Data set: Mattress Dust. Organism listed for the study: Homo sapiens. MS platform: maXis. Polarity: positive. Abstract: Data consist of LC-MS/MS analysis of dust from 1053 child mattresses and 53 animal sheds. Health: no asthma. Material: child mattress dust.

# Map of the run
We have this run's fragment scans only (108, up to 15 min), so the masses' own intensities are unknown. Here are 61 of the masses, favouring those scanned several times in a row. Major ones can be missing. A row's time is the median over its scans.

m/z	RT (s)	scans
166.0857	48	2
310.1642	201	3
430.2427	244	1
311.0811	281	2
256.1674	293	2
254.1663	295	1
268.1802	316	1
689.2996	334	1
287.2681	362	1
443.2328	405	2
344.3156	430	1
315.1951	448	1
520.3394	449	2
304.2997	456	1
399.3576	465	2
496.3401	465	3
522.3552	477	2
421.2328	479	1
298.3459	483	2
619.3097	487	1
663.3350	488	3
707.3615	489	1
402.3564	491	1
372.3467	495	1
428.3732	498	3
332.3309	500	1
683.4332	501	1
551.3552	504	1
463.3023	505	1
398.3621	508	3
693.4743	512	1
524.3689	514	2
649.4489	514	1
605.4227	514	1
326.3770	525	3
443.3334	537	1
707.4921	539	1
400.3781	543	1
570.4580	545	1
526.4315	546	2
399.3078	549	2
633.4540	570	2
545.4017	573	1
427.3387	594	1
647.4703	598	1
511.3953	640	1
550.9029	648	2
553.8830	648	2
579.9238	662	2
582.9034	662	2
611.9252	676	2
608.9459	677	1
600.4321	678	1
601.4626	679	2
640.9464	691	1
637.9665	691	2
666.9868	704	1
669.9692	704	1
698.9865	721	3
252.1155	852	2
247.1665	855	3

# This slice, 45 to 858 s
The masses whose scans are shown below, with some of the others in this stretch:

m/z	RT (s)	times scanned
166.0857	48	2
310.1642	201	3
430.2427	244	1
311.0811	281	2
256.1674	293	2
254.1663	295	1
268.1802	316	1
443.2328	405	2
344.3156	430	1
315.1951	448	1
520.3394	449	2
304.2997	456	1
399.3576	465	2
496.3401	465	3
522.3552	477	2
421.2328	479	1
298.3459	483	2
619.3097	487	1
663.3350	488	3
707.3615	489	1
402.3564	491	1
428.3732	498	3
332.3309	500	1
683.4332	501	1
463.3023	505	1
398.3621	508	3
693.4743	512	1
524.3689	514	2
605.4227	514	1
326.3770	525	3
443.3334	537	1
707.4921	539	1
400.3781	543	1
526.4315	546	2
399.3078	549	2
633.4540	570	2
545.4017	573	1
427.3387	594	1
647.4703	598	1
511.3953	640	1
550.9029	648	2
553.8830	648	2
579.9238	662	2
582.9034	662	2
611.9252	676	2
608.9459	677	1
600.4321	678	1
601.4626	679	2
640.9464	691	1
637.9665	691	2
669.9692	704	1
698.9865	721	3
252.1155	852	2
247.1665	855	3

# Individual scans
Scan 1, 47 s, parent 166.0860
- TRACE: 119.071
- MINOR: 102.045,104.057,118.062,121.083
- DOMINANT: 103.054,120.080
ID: Tentatively Phenylalanine, NC(Cc1ccccc1)C(=O)O (C9H11NO2, [M+H]+).
Annotated peaks: 103.054 C8H7+ (CH5NO2 lost) | 120.080 C8H10N+ (CH2O2 lost)
Chance of each structure for C9H11NO2 [M+H]+: Phenylalanine, NC(Cc1ccccc1)C(=O)O (67%) | other (33%)

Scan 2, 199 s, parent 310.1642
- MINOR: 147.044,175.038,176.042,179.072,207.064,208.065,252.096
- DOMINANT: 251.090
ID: [M]+ of Sinapine (C16H24NO5); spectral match. c1(OC)cc(C=CC(=O)OCC[N+](C)(C)C)cc(OC)c1O. (Cinnamic acids and derivatives).
Annotated peaks: 147.044 C9H7O2+ coumaroyl acylium | 207.064 C11H11O4+ | 251.090 C13H15O5+ (C3H9N lost)

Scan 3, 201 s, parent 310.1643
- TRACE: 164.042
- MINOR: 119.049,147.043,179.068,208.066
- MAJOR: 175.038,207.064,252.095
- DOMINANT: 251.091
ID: C16H24NO5, seen as [M]+. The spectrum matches Sinapine, COc1cc(C=CC(=O)OCC[N+](C)(C)C)cc(OC)c1O (MSI level 2).
Annotated peaks: 119.049 C8H7O+ | 147.043 C9H7O2+ coumaroyl acylium | 179.068 C10H11O3+ | 207.064 C11H11O4+ | 251.091 C13H15O5+ (C3H9N lost)

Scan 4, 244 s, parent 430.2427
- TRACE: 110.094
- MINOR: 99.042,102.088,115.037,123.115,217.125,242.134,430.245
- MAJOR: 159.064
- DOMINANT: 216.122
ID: Likely COC(=O)CCC(=O)OCCN1C(C)(C)CC(OC(=O)CCC(=O)OC)CC1(C)C (C21H35NO8, [M+H]+). Class: Carboxylic acids and derivatives.
Annotated peaks: 99.042 C5H7O2+ | 115.037 C5H7O3+ | 123.115 C9H15+ | 159.064 C7H11O4+ | 216.122 C10H18NO4+ | 430.245 precursor
Chance of each structure for C21H35NO8 [M+H]+: COC(=O)CCC(=O)OCCN1C(C)(C)CC(OC(=O)CCC(=O)OC)CC1(C)C (78%) | other (22%)

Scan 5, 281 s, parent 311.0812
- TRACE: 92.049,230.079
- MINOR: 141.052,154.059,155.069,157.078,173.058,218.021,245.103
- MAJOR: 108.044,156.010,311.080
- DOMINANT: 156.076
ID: Likely Sulfadimethoxine, COc1cc(NS(=O)(=O)c2ccc(N)cc2)nc(OC)n1 (C12H14N4O4S, [M+H]+). Class: Benzene and substituted derivatives.
Annotated peaks: 92.049 C6H6N+ | 108.044 C6H6NO+ | 154.059 C6H8N3O2+ | 155.069 C8H11O3+ | 156.010 C6H6NO2S+ | 156.076 C6H10N3O2+ | 245.103 C12H13N4O2+ (H2O2S lost) | 311.080 precursor
Chance of each structure for C12H14N4O4S [M+H]+: Sulfadimethoxine, COc1cc(NS(=O)(=O)c2ccc(N)cc2)nc(OC)n1 (78%) | sulphamoprine, COc1cc(OC)nc(NS(=O)(=O)c2ccc(N)cc2)n1 (9%) | Sulfadoxine, COc1ncnc(NS(=O)(=O)c2ccc(N)cc2)c1OC (5%) | other (8%)

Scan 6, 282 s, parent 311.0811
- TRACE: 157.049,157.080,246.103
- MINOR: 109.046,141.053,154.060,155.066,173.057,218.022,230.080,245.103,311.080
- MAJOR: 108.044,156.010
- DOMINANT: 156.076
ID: Likely Sulfadimethoxine, COc1cc(NS(=O)(=O)c2ccc(N)cc2)nc(OC)n1 (C12H14N4O4S, [M+H]+). Class: Benzene and substituted derivatives.
Annotated peaks: 108.044 C6H6NO+ | 141.053 C7H9O3+ | 154.060 C6H8N3O2+ | 156.010 C6H6NO2S+ | 156.076 C6H10N3O2+ | 218.022 C6H8N3O4S+ (C6H7N lost) | 245.103 C12H13N4O2+ (H2O2S lost) | 311.080 precursor
Chance of each structure for C12H14N4O4S [M+H]+: Sulfadimethoxine, COc1cc(NS(=O)(=O)c2ccc(N)cc2)nc(OC)n1 (78%) | sulphamoprine, COc1cc(OC)nc(NS(=O)(=O)c2ccc(N)cc2)n1 (9%) | Sulfadoxine, COc1ncnc(NS(=O)(=O)c2ccc(N)cc2)c1OC (5%) | other (8%)

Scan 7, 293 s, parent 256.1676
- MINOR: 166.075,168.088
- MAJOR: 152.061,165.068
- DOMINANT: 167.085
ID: Composition C17H22NO+; not identified further. Class: Benzene and substituted derivatives.
Annotated peaks: 167.085 C13H11+ (C4H11NO lost)

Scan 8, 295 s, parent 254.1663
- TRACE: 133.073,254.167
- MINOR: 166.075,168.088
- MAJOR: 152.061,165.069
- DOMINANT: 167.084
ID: Ion C16H20N3+, likely [M+H]+ of C16H19N3; structure open. Class: Benzene and substituted derivatives.
Annotated peaks: 165.069 C13H9+ (C3H11N3 lost) | 167.084 C13H11+ (C3H9N3 lost) | 254.167 precursor
Chance of each structure for C16H19N3 [M+H]+: (1-benzhydrylazetidin-3-yl)hydrazine, NNC1CN(C(c2ccccc2)c2ccccc2)C1 (38%) | 2-benzhydryl-1,1-dimethylguanidine, CN(C)C(N)=NC(c1ccccc1)c1ccccc1 (3%) | other (59%)

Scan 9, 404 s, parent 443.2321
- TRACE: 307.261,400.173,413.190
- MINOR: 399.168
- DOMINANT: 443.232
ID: Composition C28H31N2O3+; not identified further.
Annotated peaks: 399.168 C25H23N2O3+ (C3H8 lost) | 443.232 precursor

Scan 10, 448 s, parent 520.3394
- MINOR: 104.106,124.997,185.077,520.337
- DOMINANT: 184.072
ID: LPC 18:2, C26H50NO7P, [M+H]+; lysophosphatidylcholine by its class-specific fragments.
Annotated peaks: 104.106 C5H14NO+ | 184.072 C5H15NO4P+ | 520.337 precursor

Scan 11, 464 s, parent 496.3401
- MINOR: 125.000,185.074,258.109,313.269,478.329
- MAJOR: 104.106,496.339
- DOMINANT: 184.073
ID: Fragments are those of a lysophosphatidylcholine. Mass fits LPC 16:0, C24H50NO7P, as [M+H]+.
Annotated peaks: 104.106 C5H14NO+ | 125.000 C2H6O4P+ | 184.073 C5H15NO4P+ | 313.269 C19H37O3+ | 478.329 C24H49NO6P+ (H2O lost) | 496.339 precursor

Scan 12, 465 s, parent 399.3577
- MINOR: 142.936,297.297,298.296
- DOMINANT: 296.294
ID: [M+H]+ of C23H46N2O3; probably pendecamaine, CCCCCCCCCCCCCCCC(=O)NCCC[N+](C)(C)CC(=O)[O-] or a near isomer. Class: Carboxylic acids and derivatives.
Annotated peaks: 296.294 C19H38NO+

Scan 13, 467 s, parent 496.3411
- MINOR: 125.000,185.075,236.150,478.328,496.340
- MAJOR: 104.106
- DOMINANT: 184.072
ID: [M+H]+ of LPC 16:0, C24H50NO7P (rule-based lipid annotation).
Annotated peaks: 104.106 C5H14NO+ | 125.000 C2H6O4P+ | 184.072 C5H15NO4P+ | 478.328 C24H49NO6P+ (H2O lost) | 496.340 precursor

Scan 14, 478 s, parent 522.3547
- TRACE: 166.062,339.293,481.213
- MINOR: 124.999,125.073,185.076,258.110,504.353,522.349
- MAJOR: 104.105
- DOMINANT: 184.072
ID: Fragments are those of a lysophosphatidylcholine. Mass fits LPC 18:1, C26H52NO7P, as [M+H]+.
Annotated peaks: 104.105 C5H14NO+ | 124.999 C2H6O4P+ | 184.072 C5H15NO4P+ | 522.349 precursor

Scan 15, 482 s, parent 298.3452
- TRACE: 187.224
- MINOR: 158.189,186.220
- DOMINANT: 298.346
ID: Composition C20H44N+; not identified further. Class: Organonitrogen compounds.
Annotated peaks: 158.189 C10H24N+ | 186.220 C12H28N+ | 298.346 precursor

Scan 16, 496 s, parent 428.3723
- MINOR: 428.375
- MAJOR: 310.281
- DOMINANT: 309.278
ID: Tentatively CCCCCCCCC=CCCCCCCCC(=O)OCC[N+](C)(CCO)CCO or a related isomer (C25H50NO4, [M]+).
Annotated peaks: 309.278 C20H37O2+ | 428.375 precursor

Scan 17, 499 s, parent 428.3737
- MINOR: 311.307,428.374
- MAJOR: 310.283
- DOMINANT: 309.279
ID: Ion C25H50NO4+, likely [M]+ of C25H50NO4; structure open.
Annotated peaks: 309.279 C20H37O2+ | 428.374 precursor
Chance of each structure for C25H50NO4 [M]+: CCCCCCCCC=CCCCCCCCC(=O)OCC[N+](C)(CCO)CCO (34%) | CCCCCCCCCCCCCCCC(CC(=O)OCC[N+](C)(C)C)OC(C)=O (in silico) (3%) | other (63%)

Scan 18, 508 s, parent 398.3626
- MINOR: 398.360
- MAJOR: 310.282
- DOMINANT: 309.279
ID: Tentatively CCCCCCCCC=CCCCCCCCC(=O)OCC[N+](C)(C)CCO or a related isomer (C24H48NO3, [M]+). Class: Fatty Acyls.
Annotated peaks: 309.279 C20H37O2+ (C4H11NO lost) | 398.360 precursor

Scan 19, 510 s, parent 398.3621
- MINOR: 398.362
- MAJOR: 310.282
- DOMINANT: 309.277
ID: Tentatively CCCCCCCCC=CCCCCCCCC(=O)OCC[N+](C)(C)CCO or a related isomer (C24H48NO3, [M]+). Class: Fatty Acyls.
Annotated peaks: 309.277 C20H37O2+ (C4H11NO lost) | 398.362 precursor

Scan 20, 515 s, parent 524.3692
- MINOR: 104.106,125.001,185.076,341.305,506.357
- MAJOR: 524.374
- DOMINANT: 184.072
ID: [M+H]+ of LPC 18:0, C26H54NO7P (rule-based lipid annotation).
Annotated peaks: 104.106 C5H14NO+ | 125.001 C2H6O4P+ | 184.072 C5H15NO4P+ | 341.305 C21H41O3+ | 506.357 C26H53NO6P+ (H2O lost) | 524.374 precursor

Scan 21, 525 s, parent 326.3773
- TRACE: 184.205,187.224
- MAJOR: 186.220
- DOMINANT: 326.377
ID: [M]+ of C22H48N: Didecyl-dimethylammonium, CCCCCCCCCC[N+](C)(C)CCCCCCCCCC, or an isomer much like it. Class: Organonitrogen compounds.
Annotated peaks: 184.205 C12H26N+ | 186.220 C12H28N+ | 326.377 precursor

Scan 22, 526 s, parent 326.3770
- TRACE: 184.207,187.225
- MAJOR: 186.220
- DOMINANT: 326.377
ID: [M]+ of C22H48N: Didecyl-dimethylammonium, CCCCCCCCCC[N+](C)(C)CCCCCCCCCC, or an isomer much like it. Class: Organonitrogen compounds.
Annotated peaks: 184.207 C12H26N+ | 186.220 C12H28N+ | 326.377 precursor

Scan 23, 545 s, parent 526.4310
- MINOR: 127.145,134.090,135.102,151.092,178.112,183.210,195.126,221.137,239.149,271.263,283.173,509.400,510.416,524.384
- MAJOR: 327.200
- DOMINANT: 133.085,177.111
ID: Ion C27H60NO8+, likely [M+NH4]+ of C27H56O8; structure open. Class: Organooxygen compounds.
Annotated peaks: 135.102 C6H15O3+ | 183.210 C13H27+ | 239.149 C10H23O6+ | 271.263 C17H35O2+ | 283.173 C12H27O7+ | 327.200 C14H31O8+ | 509.400 C27H57O8+ (NH3 lost)
Chance of each structure for C27H56O8 [M+NH4]+: CCCCCCCCCCCCCOCCOCCOCCOCCOCCOCCOCCO (23%) | CC(C)CCCCCCCCCCOCCOCCOCCOCCOCCOCCOCCO (15%) | other (62%)

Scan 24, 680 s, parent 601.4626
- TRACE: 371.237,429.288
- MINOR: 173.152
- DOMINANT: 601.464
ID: Ion C32H66NaO8+, likely [M+Na]+ of C32H66O8; structure open. Another ion of the same compound would help confirm this.
Annotated peaks: 173.152 C10H21O2+ | 371.237 C18H36NaO6+ | 601.464 precursor

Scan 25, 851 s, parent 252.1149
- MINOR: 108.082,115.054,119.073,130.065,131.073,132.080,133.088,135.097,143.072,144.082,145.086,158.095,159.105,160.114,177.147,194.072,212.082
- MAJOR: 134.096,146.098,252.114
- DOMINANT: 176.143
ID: Candidate ion formulas, none certain: C14H19ClNO+ 0.27. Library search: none.

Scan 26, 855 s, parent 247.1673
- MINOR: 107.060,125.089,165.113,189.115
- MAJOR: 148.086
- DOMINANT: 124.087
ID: Ion formula probably C12H19N6+.
Annotated peaks: 107.060 C6H7N2+ | 124.087 C6H10N3+ | 148.086 C8H10N3+ (C4H9N3 lost) | 165.113 C8H13N4+ (C4H6N2 lost) | 189.115 C10H13N4+ (C2H6N2 lost)

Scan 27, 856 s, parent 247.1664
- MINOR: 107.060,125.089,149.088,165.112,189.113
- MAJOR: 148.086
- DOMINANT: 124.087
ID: Ion formula probably C12H19N6+.
Annotated peaks: 107.060 C6H7N2+ | 124.087 C6H10N3+ | 148.086 C8H10N3+ (C4H9N3 lost) | 165.112 C8H13N4+ (C4H6N2 lost) | 189.113 C10H13N4+ (C2H6N2 lost)

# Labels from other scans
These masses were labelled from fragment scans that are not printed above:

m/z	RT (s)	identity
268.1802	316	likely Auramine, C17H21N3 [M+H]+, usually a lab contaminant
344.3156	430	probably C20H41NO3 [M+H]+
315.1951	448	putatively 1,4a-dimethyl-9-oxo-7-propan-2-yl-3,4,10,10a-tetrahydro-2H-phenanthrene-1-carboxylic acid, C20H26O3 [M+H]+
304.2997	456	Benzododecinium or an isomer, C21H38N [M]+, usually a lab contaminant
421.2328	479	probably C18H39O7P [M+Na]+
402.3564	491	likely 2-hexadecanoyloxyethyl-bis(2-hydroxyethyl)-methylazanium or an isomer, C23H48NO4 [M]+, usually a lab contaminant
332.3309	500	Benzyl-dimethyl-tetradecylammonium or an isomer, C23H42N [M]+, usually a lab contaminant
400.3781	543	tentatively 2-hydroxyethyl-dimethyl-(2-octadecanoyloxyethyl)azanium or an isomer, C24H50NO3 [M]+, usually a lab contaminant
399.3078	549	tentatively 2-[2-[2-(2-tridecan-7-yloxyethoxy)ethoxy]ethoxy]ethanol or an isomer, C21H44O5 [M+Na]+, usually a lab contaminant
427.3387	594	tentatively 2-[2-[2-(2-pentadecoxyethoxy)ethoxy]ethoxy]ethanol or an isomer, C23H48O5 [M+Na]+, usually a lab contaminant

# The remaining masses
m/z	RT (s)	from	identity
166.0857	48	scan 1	tentatively Phenylalanine, C9H11NO2 [M+H]+
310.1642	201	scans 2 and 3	putatively Sinapine, C16H24NO5 [M]+
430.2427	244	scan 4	likely COC(=O)CCC(=O)OCCN1C(C)(C)CC(OC(=O)CCC(=O)OC)CC1(C)C, C21H35NO8 [M+H]+, usually a lab contaminant
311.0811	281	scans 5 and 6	likely Sulfadimethoxine, C12H14N4O4S [M+H]+, often an added standard
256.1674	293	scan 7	C17H22NO+
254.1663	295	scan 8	probably C16H19N3 [M+H]+
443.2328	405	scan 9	C28H31N2O3+
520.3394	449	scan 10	LPC 18:2, C26H50NO7P [M+H]+
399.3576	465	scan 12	likely pendecamaine or an isomer, C23H46N2O3 [M+H]+, usually a lab contaminant
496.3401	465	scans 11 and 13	LPC 16:0, C24H50NO7P [M+H]+
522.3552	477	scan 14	LPC 18:1, C26H52NO7P [M+H]+
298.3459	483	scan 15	C20H44N+
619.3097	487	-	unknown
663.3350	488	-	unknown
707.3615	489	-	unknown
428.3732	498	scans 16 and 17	tentatively CCCCCCCCC=CCCCCCCCC(=O)OCC[N+](C)(CCO)CCO or an isomer, C25H50NO4 [M]+, usually a lab contaminant
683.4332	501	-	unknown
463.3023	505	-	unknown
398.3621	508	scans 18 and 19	tentatively CCCCCCCCC=CCCCCCCCC(=O)OCC[N+](C)(C)CCO or an isomer, C24H48NO3 [M]+, usually a lab contaminant
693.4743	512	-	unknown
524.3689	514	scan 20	LPC 18:0, C26H54NO7P [M+H]+
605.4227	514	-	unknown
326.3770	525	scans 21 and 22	Didecyl-dimethylammonium or an isomer, C22H48N [M]+, usually a lab contaminant
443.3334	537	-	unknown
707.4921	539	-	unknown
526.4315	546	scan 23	probably C27H56O8 [M+NH4]+
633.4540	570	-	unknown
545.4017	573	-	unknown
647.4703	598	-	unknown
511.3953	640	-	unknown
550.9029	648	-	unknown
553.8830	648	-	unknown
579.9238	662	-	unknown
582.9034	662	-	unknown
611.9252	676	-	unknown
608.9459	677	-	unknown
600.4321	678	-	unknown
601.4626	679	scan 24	probably C32H66O8 [M+Na]+
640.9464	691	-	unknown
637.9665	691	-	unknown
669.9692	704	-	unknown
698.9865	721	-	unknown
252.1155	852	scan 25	unknown
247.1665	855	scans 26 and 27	tentatively C12H19N6+